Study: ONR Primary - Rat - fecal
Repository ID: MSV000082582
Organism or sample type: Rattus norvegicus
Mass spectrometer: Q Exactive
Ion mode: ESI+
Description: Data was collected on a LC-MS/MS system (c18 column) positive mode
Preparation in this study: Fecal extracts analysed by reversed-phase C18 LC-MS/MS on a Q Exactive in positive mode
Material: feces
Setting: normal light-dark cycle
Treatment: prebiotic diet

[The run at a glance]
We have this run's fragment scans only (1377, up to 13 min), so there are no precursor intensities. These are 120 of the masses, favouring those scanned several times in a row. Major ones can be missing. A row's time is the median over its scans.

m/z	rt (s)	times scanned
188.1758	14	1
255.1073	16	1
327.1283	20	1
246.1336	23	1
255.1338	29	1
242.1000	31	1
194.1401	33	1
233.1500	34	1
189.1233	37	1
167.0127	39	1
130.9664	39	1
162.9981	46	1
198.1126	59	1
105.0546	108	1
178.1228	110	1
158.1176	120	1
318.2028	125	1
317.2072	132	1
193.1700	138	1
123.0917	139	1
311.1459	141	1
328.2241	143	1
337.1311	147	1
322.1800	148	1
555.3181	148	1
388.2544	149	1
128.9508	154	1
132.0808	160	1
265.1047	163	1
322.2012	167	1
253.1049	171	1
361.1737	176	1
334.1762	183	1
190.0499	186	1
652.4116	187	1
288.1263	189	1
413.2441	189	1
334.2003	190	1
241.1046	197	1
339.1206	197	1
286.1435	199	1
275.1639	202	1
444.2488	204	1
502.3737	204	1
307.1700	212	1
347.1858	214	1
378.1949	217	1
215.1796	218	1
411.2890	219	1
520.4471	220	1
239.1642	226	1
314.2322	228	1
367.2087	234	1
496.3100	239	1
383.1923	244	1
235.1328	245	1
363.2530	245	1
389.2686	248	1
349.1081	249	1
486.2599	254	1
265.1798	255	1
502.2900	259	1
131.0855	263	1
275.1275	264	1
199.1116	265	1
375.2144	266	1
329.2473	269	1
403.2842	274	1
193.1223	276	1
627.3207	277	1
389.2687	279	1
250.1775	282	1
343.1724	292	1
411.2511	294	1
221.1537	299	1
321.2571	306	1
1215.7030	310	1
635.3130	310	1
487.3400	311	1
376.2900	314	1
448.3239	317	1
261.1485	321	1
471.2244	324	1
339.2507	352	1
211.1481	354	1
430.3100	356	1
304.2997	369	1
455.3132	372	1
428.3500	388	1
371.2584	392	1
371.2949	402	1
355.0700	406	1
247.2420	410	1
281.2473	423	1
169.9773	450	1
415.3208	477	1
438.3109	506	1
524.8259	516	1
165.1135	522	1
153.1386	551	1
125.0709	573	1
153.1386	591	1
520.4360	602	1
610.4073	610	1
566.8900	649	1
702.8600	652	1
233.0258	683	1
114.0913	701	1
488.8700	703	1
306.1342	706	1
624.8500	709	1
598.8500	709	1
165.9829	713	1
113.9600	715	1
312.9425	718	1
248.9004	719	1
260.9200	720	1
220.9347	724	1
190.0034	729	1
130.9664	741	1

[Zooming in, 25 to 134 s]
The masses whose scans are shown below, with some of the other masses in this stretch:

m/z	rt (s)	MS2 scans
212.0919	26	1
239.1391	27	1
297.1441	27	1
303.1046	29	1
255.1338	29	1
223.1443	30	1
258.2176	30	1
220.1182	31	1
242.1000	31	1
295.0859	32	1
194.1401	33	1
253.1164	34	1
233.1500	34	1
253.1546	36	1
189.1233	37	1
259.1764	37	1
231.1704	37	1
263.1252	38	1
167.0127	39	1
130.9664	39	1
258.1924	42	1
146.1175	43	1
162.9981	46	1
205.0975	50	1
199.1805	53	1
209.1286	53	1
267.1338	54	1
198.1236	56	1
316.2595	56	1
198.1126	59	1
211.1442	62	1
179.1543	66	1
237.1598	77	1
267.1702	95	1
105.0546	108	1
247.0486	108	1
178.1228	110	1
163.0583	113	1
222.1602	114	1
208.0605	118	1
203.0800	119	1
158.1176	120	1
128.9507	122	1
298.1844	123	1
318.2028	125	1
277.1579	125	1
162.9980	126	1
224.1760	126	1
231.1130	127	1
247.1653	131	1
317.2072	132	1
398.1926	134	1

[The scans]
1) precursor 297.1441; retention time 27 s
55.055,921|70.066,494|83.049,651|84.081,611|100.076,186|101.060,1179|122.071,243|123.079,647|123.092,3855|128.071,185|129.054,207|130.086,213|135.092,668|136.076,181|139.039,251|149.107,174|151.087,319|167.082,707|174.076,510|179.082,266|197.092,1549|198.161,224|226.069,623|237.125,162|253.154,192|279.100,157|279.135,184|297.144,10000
Ion C14H21N2O5+; neutral C14H20N2O5, RDBE 6; structure open.

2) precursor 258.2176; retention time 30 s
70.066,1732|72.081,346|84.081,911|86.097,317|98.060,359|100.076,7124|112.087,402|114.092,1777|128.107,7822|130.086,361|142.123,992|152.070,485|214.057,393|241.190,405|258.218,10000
Likely formula C13H27N3O2 ([M+H]+, ion C13H28N3O2+).
Candidates for C13H27N3O2 [M+H]+, with the chance of each: CCCC(=O)NCCCCNCCCNC(C)=O (in silico): 0.12; CCCC(=O)NCCCNCCCCNC(C)=O (in silico): 0.07; none of these: 0.81

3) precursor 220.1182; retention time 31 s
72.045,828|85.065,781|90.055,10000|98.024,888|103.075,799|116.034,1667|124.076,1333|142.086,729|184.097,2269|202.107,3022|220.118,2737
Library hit: pantothenic acid; C9H17NO5; [M+H]+; CC(C)(CO)C(O)C(=O)NCCC(=O)O. Compound class: Organooxygen compounds.

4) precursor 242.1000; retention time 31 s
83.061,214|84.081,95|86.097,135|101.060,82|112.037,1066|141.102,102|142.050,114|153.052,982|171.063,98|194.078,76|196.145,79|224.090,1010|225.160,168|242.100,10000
Elutes with scan 3, and the two masses fit one molecule, C9H17NO5, as [M+H]+ there and [M+Na]+ here. Neutral formula C9H17NO5 ([M+Na]+); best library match pantothenic acid, SMILES CC(C)(CO)C(O)C(=O)NCCC(=O)O. Belongs to Organic oxygen compounds / Organooxygen compounds.

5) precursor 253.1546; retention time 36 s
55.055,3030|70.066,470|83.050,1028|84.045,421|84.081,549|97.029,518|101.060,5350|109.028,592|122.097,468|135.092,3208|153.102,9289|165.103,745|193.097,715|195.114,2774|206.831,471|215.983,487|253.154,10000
Composition C13H21N2O3+; not identified further.

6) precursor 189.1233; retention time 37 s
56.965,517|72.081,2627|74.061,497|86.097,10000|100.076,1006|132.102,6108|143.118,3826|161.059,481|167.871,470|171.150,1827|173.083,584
Likely formula C8H16N2O3 ([M+H]+, ion C8H17N2O3+). Class: Carboxylic acids and derivatives.
Candidates for C8H16N2O3 [M+H]+, with the chance of each: Gly-Ile, CCC(C)C(NC(=O)CN)C(=O)O: 0.15; Gly-Leu, CC(C)CC(NC(=O)CN)C(=O)O: 0.12; none of these: 0.73

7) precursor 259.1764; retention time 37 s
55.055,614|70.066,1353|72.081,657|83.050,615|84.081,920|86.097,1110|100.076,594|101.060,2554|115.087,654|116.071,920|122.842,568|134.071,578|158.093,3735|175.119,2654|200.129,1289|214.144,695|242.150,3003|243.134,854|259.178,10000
Likely formula C11H22N4O3 ([M+H]+, ion C11H23N4O3+). Class: Carboxylic acids and derivatives.

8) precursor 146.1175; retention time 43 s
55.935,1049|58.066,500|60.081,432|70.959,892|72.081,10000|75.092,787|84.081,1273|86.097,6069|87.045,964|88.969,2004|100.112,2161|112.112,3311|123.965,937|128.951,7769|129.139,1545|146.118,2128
Composition C7H16NO2+; not identified further.

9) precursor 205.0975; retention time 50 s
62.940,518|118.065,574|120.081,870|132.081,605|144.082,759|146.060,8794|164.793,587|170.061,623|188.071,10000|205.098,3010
Tryptophan, C11H12N2O2, [M+H]+, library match (level 2). SMILES NC(Cc1c[nH]c2ccccc12)C(=O)O Ambiguous: O=C(O)CNCc1c[nH]c2ccccc12 fits too. (Indoles and derivatives)

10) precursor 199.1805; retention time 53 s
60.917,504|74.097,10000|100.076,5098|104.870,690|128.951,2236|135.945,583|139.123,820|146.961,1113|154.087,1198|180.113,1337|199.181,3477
Likely formula C11H22N2O ([M+H]+, ion C11H23N2O+). Class: Organic carbonic acids and derivatives.
Candidates for C11H22N2O [M+H]+, with the chance of each: 3-cyclohexyl-1,1-diethylurea, CCN(CC)C(=O)NC1CCCCC1: 0.18; none of these: 0.82

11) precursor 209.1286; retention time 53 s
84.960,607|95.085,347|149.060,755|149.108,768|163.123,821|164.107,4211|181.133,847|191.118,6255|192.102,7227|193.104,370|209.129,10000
Composition C11H17N2O2+; not identified further.

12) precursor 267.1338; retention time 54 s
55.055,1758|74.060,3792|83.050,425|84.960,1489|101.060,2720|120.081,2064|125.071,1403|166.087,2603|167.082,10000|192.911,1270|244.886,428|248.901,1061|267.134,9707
Likely formula C13H18N2O4 ([M+H]+, ion C13H19N2O4+). Class: Carboxylic acids and derivatives.

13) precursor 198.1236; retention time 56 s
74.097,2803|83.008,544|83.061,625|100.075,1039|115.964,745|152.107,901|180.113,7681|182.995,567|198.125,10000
Likely formula C9H15N3O2 ([M+H]+, ion C9H16N3O2+).
Candidates for C9H15N3O2 [M+H]+, with the chance of each: O=C(O)CCCNCCc1cnc[nH]1 (in silico): 0.13; CC(CC(=O)O)NCCc1c[nH]cn1: 0.03; none of these: 0.84

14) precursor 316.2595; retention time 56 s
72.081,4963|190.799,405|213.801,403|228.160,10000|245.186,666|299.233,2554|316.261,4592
Likely formula C16H33N3O3 ([M+H]+, ion C16H34N3O3+).
Candidates for C16H33N3O3 [M+H]+, with the chance of each: NCCCCNCCCNC(=O)CCCCCCCC(=O)O (in silico): 0.14; NCCCNCCCCNC(=O)CCCCCCCC(=O)O (in silico): 0.06; none of these: 0.80

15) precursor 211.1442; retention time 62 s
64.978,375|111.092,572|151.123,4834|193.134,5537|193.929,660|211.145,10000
Likely formula C11H18N2O2 ([M+H]+, ion C11H19N2O2+).

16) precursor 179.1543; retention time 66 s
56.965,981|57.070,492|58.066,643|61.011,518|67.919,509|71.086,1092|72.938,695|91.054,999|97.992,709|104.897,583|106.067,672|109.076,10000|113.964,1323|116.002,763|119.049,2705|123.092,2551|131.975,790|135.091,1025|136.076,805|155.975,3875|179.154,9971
Composition C11H19N2+; not identified further.

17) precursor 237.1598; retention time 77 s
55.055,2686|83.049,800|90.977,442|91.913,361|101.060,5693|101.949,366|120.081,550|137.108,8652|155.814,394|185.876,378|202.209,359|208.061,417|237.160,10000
Composition C13H21N2O2+; not identified further.

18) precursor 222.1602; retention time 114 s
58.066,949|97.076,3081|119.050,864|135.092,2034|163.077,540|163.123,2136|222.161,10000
Best ion formula, uncertain: C12H20N3O+.

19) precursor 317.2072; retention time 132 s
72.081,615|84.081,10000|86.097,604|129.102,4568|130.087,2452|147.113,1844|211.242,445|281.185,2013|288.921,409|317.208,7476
Likely formula C15H28N2O5 ([M+H]+, ion C15H29N2O5+). Class: Carboxylic acids and derivatives.
Candidates for C15H28N2O5 [M+H]+, with the chance of each: 9-[[(1S)-5-amino-1-carboxypentyl]amino]-9-oxononanoic acid, NCCCCC(NC(=O)CCCCCCCC(=O)O)C(=O)O (in silico): 0.17; 9-[[(5S)-5-amino-5-carboxypentyl]amino]-9-oxononanoic acid, NC(CCCCNC(=O)CCCCCCCC(=O)O)C(=O)O: 0.11; none of these: 0.72

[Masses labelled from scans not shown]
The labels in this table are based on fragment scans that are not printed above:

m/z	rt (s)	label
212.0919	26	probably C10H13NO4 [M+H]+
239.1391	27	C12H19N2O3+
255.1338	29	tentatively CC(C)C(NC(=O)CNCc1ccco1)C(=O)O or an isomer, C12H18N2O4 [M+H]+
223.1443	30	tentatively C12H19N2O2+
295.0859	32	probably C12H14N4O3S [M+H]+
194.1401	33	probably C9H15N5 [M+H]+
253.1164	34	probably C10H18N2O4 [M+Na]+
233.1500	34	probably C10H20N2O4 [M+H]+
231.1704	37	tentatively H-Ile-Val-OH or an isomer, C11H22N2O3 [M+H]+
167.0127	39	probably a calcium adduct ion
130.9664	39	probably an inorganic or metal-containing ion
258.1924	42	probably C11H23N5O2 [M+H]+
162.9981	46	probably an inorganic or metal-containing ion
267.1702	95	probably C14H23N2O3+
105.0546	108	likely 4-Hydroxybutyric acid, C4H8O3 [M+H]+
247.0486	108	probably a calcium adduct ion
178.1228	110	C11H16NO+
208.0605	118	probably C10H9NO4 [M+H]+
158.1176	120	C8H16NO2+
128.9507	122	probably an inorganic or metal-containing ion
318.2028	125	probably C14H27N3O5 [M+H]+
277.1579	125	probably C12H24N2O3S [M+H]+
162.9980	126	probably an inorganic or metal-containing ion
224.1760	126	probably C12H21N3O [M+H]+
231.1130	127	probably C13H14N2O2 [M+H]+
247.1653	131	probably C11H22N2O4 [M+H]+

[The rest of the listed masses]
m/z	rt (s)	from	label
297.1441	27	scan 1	C14H21N2O5+
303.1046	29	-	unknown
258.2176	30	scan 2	probably C13H27N3O2 [M+H]+
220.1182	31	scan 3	putatively pantothenic acid, C9H17NO5 [M+H]+
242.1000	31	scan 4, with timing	probably [M+Na]+ of the molecule that gives 220.1182 (putatively pantothenic acid)
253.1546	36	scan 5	C13H21N2O3+
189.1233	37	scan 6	probably C8H16N2O3 [M+H]+
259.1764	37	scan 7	probably C11H22N4O3 [M+H]+
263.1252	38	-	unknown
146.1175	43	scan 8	C7H16NO2+
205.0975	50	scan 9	putatively Tryptophan or an isomer, C11H12N2O2 [M+H]+
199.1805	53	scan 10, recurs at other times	probably C11H22N2O [M+H]+ (perhaps background, or a peak's tail)
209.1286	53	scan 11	C11H17N2O2+
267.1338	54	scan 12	probably C13H18N2O4 [M+H]+
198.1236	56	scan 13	probably C9H15N3O2 [M+H]+
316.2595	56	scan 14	probably C16H33N3O3 [M+H]+
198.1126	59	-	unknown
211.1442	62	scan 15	probably C11H18N2O2 [M+H]+
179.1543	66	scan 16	C11H19N2+
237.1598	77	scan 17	C13H21N2O2+
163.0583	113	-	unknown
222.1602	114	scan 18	tentatively C12H20N3O+
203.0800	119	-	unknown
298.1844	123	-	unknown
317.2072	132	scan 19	probably C15H28N2O5 [M+H]+
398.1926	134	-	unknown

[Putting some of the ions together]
- At 31 s, 2 masses probably come from one molecule, putatively pantothenic acid (C9H17NO5): 220.1182 [M+H]+ and 242.1000 [M+Na]+.